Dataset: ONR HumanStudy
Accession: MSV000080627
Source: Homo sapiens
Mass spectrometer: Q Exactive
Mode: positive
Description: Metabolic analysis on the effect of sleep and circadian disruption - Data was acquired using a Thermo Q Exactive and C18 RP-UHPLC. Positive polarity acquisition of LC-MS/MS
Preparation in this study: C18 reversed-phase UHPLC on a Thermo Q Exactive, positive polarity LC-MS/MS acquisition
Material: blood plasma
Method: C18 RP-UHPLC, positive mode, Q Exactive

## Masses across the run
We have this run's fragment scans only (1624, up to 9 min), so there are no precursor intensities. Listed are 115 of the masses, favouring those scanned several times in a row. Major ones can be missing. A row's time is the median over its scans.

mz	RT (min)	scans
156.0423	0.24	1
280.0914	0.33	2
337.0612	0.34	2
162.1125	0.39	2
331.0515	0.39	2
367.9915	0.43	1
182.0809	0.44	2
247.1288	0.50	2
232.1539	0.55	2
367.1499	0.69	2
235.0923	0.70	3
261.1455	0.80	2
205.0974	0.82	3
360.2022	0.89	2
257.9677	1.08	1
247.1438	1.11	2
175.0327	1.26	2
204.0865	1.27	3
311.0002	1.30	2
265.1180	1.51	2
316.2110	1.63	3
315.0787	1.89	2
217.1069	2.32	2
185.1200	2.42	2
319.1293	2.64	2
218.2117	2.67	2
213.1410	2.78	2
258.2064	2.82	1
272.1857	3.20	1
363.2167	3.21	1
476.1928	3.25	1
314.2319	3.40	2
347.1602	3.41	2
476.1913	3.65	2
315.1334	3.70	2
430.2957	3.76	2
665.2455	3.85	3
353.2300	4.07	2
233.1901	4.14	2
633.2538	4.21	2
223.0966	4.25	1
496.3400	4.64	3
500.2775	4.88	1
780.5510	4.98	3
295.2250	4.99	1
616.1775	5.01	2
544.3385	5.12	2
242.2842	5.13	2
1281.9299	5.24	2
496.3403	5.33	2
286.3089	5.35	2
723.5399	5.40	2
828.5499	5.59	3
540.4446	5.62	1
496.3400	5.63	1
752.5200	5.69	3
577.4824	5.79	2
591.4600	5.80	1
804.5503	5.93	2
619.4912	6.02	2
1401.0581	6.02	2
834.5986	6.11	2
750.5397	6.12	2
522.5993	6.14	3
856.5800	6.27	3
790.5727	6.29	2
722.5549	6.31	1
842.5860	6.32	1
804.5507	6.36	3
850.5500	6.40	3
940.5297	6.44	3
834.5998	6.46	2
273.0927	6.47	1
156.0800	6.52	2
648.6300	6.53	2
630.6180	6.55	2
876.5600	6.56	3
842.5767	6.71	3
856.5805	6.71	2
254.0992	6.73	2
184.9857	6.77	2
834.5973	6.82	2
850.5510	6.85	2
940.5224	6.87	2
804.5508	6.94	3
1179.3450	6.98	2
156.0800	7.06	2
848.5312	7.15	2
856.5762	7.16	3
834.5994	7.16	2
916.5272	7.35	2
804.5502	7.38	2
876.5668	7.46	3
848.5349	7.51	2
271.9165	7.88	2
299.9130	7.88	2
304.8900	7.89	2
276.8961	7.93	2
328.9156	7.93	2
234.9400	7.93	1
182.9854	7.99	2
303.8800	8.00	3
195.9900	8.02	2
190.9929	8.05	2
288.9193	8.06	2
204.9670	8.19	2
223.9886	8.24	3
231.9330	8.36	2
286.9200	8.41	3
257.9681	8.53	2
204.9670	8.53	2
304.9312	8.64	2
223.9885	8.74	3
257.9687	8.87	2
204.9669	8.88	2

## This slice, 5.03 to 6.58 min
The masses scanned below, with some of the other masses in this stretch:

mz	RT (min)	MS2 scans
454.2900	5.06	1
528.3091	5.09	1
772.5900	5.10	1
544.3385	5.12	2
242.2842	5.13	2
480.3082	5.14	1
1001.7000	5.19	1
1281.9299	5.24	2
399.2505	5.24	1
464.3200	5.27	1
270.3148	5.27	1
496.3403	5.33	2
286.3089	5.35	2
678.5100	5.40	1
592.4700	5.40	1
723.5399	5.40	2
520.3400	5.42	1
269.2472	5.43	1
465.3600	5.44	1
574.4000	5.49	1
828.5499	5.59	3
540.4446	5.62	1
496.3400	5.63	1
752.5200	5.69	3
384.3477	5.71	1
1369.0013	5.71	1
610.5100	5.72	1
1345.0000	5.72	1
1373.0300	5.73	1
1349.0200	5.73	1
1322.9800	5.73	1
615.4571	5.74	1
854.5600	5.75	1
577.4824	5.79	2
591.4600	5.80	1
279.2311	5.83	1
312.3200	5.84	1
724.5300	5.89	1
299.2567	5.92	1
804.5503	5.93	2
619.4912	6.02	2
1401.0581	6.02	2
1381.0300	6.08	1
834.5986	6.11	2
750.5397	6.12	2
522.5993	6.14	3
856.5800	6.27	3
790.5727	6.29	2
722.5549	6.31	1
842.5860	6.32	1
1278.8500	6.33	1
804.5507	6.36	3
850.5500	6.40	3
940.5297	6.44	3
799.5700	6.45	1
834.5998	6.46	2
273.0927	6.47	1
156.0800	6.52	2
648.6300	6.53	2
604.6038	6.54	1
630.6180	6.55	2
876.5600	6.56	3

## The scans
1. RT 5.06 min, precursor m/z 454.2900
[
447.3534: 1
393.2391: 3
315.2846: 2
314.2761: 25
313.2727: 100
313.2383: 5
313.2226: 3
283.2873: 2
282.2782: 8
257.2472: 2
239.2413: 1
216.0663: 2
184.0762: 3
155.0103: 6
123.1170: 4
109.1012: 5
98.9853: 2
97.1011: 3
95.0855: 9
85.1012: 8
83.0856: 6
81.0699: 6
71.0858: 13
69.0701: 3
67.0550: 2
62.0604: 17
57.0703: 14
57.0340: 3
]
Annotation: Lipid LPE 16:0 (C21H44NO7P, [M+H]+), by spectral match. The spectrum gives chain length, not branching or attachment site.
Annotated peaks: 393.2391 = C19H38O6P+ (C2H7NO lost) | 313.2727 = C19H37O3+ | 282.2782 = C18H36NO+ | 257.2472 = C16H33O2+ | 155.0103 = C3H8O5P+ | 123.1170 = C9H15+ | 109.1012 = C8H13+ | 97.1011 = C7H13+ | 95.0855 = C7H11+ | 85.1012 = C6H13+ | 83.0856 = C6H11+ | 81.0699 = C6H9+ | 71.0858 = C5H11+ | 69.0701 = C5H9+ | 67.0550 = C5H7+ | 62.0604 = C2H8NO+ | 57.0703 = C4H9+ | 57.0340 = C3H5O+

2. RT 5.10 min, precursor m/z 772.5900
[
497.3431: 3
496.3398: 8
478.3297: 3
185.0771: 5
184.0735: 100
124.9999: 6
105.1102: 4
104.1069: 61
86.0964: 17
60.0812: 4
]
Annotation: Ion C43H83NO8P+, likely [M+H]+ of C43H82NO8P; structure open. Estimated probability 0.95. Likely class: Glycerophospholipids.
Annotated peaks: 496.3398 = C24H51NO7P+ | 184.0735 = C5H15NO4P+ | 124.9999 = C2H6O4P+ | 104.1069 = C5H14NO+ | 86.0964 = C5H12N+ | 60.0812 = C3H10N+

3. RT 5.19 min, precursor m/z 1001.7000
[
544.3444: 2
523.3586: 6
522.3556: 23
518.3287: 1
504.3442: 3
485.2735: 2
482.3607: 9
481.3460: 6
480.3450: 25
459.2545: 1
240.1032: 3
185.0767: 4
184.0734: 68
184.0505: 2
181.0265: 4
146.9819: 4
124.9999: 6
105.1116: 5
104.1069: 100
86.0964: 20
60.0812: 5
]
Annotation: By mass alone: 104.1069 C5H14NO+, 86.0964 C5H12N+. Possible markers: 104.1069 (choline). No confident formula. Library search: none.

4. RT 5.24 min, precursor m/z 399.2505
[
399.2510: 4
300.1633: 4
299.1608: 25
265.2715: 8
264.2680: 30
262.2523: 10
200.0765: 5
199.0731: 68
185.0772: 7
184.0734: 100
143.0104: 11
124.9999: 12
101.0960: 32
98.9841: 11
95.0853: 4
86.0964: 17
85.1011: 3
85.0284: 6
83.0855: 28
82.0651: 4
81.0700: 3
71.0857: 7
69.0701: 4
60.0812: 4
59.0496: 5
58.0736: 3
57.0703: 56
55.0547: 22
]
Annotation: Best formula C19H32N6O2 as [M+Na]+; not identified further.
Annotated peaks: 399.2510 = precursor | 143.0104 = C7H4NaO2+ | 101.0960 = C6H13O+ | 86.0964 = C5H12N+ | 85.0284 = C4H5O2+ | 83.0855 = C6H11+ | 71.0857 = C5H11+ | 59.0496 = C3H7O+ | 57.0703 = C4H9+ | 55.0547 = C4H7+

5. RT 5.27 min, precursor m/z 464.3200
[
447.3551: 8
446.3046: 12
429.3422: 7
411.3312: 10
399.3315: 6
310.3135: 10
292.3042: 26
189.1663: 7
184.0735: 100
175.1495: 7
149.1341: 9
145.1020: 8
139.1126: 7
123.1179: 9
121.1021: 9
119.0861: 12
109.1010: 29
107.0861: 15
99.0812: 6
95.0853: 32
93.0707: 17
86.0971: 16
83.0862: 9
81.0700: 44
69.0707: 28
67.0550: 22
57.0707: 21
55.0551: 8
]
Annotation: By mass alone: 145.1020 C11H13+, 139.1126 C9H15O+, 121.1021 C9H13+, 119.0861 C9H11+, 109.1010 C8H13+, 107.0861 C8H11+, 99.0812 C6H11O+, 95.0853 C7H11+, 93.0707 C7H9+, 86.0971 C5H12N+, 83.0862 C6H11+, 81.0700 C6H9+, 69.0707 C5H9+, 67.0550 C5H7+, 57.0707 C4H9+, 55.0551 C4H7+. No confident formula. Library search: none.

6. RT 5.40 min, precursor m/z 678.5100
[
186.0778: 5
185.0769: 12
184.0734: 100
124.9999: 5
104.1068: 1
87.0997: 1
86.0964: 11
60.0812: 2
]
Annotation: Lipid: PC 28:0 (C36H72NO8P, [M+H]+).
Annotated peaks: 184.0734 = C5H15NO4P+ | 124.9999 = C2H6O4P+ | 86.0964 = C5H12N+

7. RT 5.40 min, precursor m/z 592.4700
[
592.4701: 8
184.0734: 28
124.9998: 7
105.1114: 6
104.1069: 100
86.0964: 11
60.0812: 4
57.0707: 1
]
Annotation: Lipid LPC O-24:1 (C32H66NO6P, [M+H]+); chains and positions are not fixed. Estimated probability 0.95.
Annotated peaks: 592.4701 = precursor | 184.0734 = C5H15NO4P+ | 124.9998 = C2H6O4P+ | 104.1069 = C5H14NO+ | 86.0964 = C5H12N+ | 60.0812 = C3H10N+

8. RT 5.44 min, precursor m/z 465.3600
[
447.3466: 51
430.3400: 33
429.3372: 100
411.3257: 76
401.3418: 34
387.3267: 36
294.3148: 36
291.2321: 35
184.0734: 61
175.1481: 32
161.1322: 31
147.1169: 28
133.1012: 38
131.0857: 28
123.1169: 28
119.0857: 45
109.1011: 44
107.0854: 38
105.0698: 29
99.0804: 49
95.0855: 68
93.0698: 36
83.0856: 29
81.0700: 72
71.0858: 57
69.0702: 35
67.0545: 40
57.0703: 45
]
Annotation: C28H49O5+ fits the precursor's mass; [M+H]+ of C28H48O5. Structure not assigned.
Annotated peaks: 447.3466 = C28H47O4+ (H2O lost) | 429.3372 = C28H45O3+ (2 H2O lost) | 411.3257 = C28H43O2+ (3 H2O lost) | 401.3418 = C27H45O2+ (CH2O2 + H2O lost) | 387.3267 = C26H43O2+ (C2H6O3 lost) | 291.2321 = C19H31O2+ | 175.1481 = C13H19+ | 161.1322 = C12H17+ | 147.1169 = C11H15+ | 133.1012 = C10H13+ | 131.0857 = C10H11+ | 123.1169 = C9H15+ | 119.0857 = C9H11+ | 109.1011 = C8H13+ | 107.0854 = C8H11+ | 105.0698 = C8H9+ | 99.0804 = C6H11O+ | 95.0855 = C7H11+ | 93.0698 = C7H9+ | 83.0856 = C6H11+ | 81.0700 = C6H9+ | 71.0858 = C5H11+ | 69.0702 = C5H9+ | 67.0545 = C5H7+ | 57.0703 = C4H9+

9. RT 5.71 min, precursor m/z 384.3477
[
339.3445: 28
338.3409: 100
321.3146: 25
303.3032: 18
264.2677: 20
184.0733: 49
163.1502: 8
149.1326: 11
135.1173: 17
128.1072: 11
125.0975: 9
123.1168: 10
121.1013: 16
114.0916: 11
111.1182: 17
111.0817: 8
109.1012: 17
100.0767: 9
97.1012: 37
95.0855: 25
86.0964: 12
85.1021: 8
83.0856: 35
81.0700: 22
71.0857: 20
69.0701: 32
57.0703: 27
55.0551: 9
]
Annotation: Neutral losses: CH2O2 to 338.3409. By mass alone: 149.1326 C11H17+, 135.1173 C10H15+, 128.1072 C7H14NO+, 123.1168 C9H15+, 121.1013 C9H13+, 114.0916 C6H12NO+, 109.1012 C8H13+, 100.0767 C5H10NO+, 97.1012 C7H13+, 95.0855 C7H11+, 86.0964 C5H12N+, 85.1021 C6H13+, 83.0856 C6H11+, 81.0700 C6H9+, 71.0857 C5H11+, 69.0701 C5H9+, 57.0703 C4H9+, 55.0551 C4H7+. No confident formula. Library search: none.

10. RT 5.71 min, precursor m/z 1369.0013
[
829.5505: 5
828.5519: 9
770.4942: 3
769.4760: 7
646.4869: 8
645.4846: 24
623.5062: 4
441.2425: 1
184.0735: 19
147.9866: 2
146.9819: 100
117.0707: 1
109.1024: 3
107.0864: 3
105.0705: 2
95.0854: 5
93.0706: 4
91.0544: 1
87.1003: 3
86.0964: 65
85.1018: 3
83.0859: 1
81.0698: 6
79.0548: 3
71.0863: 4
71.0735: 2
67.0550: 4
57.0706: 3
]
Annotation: By mass alone: 95.0854 C7H11+, 86.0964 C5H12N+, 81.0698 C6H9+. No confident formula. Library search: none.

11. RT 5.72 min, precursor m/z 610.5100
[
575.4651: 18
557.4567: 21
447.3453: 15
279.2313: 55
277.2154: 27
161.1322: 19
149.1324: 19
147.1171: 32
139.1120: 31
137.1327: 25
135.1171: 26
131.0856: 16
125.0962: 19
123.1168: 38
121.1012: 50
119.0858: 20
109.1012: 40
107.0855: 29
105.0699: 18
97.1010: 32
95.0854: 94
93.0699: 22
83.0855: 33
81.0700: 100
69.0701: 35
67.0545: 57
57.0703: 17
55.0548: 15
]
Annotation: By mass alone: 161.1322 C12H17+, 149.1324 C11H17+, 147.1171 C11H15+, 139.1120 C9H15O+, 137.1327 C10H17+, 135.1171 C10H15+, 131.0856 C10H11+, 123.1168 C9H15+, 121.1012 C9H13+, 119.0858 C9H11+, 109.1012 C8H13+, 107.0855 C8H11+, 105.0699 C8H9+, 97.1010 C7H13+, 95.0854 C7H11+, 93.0699 C7H9+, 83.0855 C6H11+, 81.0700 C6H9+, 69.0701 C5H9+, 67.0545 C5H7+, 57.0703 C4H9+, 55.0548 C4H7+. No confident formula. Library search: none.

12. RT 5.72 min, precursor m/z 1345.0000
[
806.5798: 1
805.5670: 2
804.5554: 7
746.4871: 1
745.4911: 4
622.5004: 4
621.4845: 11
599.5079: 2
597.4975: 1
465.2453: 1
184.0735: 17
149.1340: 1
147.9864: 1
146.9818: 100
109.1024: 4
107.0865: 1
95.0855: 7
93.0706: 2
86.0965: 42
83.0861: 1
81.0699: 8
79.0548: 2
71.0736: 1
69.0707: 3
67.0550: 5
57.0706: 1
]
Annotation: By mass alone: 95.0855 C7H11+, 86.0965 C5H12N+, 81.0699 C6H9+. No confident formula. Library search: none.

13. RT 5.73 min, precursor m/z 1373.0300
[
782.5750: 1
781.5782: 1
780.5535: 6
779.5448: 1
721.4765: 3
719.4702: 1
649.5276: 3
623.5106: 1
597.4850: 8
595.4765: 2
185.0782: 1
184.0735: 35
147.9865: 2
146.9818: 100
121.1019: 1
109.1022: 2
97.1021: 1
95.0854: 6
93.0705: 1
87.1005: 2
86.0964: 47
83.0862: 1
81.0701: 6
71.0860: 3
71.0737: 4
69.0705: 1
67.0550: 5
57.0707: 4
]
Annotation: By mass alone: 95.0854 C7H11+, 86.0964 C5H12N+, 81.0701 C6H9+. No confident formula. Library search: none.

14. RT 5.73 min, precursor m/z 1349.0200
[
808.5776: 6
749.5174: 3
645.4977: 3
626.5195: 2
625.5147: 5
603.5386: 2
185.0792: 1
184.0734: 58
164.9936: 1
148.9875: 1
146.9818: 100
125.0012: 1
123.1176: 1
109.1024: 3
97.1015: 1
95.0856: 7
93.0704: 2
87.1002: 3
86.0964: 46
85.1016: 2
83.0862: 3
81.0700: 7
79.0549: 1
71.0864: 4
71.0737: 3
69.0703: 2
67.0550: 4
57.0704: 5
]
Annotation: By mass alone: 95.0856 C7H11+, 86.0964 C5H12N+, 81.0700 C6H9+, 57.0704 C4H9+. No confident formula. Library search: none.

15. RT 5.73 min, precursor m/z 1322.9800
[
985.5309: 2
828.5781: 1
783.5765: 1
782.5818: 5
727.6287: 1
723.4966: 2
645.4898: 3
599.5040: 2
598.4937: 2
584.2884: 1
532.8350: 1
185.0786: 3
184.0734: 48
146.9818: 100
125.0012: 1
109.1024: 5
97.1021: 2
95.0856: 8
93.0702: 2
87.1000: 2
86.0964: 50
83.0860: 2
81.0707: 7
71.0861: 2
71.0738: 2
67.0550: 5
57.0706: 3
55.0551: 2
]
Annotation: By mass alone: 95.0856 C7H11+, 86.0964 C5H12N+, 81.0707 C6H9+, 67.0550 C5H7+. No confident formula. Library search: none.

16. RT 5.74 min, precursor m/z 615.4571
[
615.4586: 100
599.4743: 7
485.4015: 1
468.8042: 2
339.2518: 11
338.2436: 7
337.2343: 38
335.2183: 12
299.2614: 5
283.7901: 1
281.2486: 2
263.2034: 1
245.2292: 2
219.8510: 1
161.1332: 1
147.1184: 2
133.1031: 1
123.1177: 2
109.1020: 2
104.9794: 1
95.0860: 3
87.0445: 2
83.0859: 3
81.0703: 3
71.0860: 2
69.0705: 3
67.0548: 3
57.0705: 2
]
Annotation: Best ion formula, uncertain: C36H64NaO6+. This ion alone may not settle the call. Estimated probability 0.59.
Annotated peaks: 615.4586 = precursor | 337.2343 = C18H34NaO4+ | 335.2183 = C18H32NaO4+ | 281.2486 = C18H33O2+ | 123.1177 = C9H15+ | 109.1020 = C8H13+ | 95.0860 = C7H11+ | 87.0445 = C4H7O2+ | 83.0859 = C6H11+ | 81.0703 = C6H9+ | 71.0860 = C5H11+ | 69.0705 = C5H9+ | 67.0548 = C5H7+ | 57.0705 = C4H9+

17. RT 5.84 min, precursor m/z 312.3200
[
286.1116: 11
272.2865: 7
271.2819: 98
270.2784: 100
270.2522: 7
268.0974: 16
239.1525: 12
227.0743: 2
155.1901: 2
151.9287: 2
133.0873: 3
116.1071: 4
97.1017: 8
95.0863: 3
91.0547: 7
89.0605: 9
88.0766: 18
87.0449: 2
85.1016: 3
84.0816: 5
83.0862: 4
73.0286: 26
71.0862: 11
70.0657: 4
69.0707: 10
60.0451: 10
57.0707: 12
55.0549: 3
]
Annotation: By mass alone: 97.1017 C7H13+, 91.0547 C7H7+, 89.0605 C4H9O2+, 88.0766 C4H10NO+, 84.0816 C5H10N+, 73.0286 C3H5O2+, 71.0862 C5H11+, 69.0707 C5H9+, 60.0451 C2H6NO+, 57.0707 C4H9+. No confident formula. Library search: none.

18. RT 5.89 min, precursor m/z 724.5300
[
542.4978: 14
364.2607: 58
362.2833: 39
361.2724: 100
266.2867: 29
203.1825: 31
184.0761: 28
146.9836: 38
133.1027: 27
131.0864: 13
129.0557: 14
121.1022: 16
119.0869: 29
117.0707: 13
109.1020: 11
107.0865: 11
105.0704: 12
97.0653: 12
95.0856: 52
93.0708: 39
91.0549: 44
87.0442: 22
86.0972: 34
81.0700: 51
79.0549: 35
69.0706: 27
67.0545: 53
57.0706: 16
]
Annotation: Ion formula C41H75NO7P+; adduct and structure open. Estimated probability 0.97.
Annotated peaks: 364.2607 = C18H39NO4P+ | 361.2724 = C23H37O3+ | 184.0761 = C12H10NO+ | 146.9836 = C4H4O4P+ | 131.0864 = C10H11+ | 117.0707 = C9H9+ | 109.1020 = C8H13+ | 107.0865 = C8H11+ | 105.0704 = C8H9+ | 97.0653 = C6H9O+ | 95.0856 = C7H11+ | 93.0708 = C7H9+ | 91.0549 = C7H7+ | 87.0442 = C4H7O2+ | 86.0972 = C5H12N+ | 81.0700 = C6H9+ | 79.0549 = C6H7+ | 69.0706 = C5H9+ | 67.0545 = C5H7+ | 57.0706 = C4H9+

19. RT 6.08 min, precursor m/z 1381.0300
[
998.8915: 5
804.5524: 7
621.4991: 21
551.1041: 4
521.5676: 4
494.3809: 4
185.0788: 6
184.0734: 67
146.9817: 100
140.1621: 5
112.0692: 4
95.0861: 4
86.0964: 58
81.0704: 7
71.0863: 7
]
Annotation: By mass alone: 86.0964 C5H12N+, 81.0704 C6H9+, 71.0863 C5H11+. No confident formula. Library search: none.

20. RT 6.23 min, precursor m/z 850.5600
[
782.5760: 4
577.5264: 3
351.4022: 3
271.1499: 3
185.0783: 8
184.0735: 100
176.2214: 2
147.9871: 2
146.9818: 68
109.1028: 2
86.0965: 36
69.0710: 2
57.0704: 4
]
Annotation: Best ion formula, uncertain: C47H81NO10P+. The call may need more than this one scan. Estimated probability 0.62.
Annotated peaks: 184.0735 = C5H15NO4P+ | 86.0965 = C5H12N+

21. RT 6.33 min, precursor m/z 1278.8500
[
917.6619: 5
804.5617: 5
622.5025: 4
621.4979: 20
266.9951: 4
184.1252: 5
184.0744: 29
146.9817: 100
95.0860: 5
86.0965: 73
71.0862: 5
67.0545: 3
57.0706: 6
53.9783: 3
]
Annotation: By mass alone: 95.0860 C7H11+, 86.0965 C5H12N+, 57.0706 C4H9+. No confident formula. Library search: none.

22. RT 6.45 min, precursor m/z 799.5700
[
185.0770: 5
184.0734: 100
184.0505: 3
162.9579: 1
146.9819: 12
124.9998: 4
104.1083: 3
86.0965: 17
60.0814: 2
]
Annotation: A weak lead: PC 36:4;O, C44H80NO9P, [M+H]+. The selected precursor is its M+1 isotope peak. Estimated probability 0.69.

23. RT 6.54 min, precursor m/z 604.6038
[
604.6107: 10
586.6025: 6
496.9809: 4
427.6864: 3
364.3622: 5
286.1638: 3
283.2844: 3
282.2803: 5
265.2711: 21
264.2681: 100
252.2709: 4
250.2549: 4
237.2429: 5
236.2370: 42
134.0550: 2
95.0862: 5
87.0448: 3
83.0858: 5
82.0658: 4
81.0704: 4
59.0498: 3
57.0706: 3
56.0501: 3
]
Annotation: Fragments are those of a ceramide. Mass fits Cer 40:1;O2, C40H79NO3, as [M+H-H2O]+.
Annotated peaks: 282.2803 = C18H36NO+ | 264.2681 = C18H34N+ | 236.2370 = C16H30N+ | 95.0862 = C7H11+ | 83.0858 = C6H11+ | 82.0658 = C5H8N+ | 81.0704 = C6H9+

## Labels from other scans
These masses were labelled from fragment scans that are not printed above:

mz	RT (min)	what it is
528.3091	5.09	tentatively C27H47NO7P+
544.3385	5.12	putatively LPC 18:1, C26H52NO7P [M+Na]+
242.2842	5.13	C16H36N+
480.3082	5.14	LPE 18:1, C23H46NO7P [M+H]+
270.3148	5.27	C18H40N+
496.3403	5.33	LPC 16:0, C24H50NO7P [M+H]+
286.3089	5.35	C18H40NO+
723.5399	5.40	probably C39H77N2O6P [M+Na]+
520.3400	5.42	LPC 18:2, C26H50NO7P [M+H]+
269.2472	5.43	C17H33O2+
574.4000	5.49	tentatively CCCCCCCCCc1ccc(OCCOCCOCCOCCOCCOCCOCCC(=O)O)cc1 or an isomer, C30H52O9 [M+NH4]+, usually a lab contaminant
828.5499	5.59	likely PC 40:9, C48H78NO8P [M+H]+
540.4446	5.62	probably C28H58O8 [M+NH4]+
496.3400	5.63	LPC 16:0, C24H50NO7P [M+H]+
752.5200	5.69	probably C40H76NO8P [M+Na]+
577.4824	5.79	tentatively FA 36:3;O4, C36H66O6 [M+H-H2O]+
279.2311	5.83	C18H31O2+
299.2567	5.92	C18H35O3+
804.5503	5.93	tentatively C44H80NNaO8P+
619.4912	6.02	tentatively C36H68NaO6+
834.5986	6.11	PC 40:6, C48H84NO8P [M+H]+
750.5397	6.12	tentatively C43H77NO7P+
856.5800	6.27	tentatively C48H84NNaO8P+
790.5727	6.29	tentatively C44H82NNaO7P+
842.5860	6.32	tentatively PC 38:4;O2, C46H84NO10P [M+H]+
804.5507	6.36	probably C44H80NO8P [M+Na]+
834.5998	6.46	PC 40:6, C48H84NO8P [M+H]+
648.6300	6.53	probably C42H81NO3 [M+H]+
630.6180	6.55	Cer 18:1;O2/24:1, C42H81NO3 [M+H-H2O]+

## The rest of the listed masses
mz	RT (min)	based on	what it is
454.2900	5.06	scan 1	putatively LPE 16:0, C21H44NO7P [M+H]+
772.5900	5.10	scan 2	probably C43H82NO8P [M+H]+
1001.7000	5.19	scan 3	unassigned
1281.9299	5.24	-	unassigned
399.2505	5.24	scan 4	probably C19H32N6O2 [M+Na]+
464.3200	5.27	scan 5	unassigned
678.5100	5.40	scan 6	PC 28:0, C36H72NO8P [M+H]+
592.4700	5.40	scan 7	LPC O-24:1, C32H66NO6P [M+H]+
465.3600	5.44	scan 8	probably C28H48O5 [M+H]+
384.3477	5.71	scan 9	unassigned
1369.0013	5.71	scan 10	unassigned
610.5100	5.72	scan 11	unassigned
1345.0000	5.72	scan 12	unassigned
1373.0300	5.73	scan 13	unassigned
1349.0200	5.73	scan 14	unassigned
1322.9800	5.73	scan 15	unassigned
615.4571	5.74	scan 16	tentatively C36H64NaO6+
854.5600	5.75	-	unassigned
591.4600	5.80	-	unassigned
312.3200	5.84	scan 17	unassigned
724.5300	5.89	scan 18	C41H75NO7P+
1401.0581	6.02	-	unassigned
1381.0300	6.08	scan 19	unassigned
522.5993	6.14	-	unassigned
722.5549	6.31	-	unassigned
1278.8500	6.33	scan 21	unassigned
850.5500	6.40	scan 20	tentatively C47H81NO10P+
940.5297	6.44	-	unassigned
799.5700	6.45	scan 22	perhaps an isotope peak of C44H81NO9P+
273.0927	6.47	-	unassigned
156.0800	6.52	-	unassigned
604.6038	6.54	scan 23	Cer 40:1;O2, C40H79NO3 [M+H-H2O]+
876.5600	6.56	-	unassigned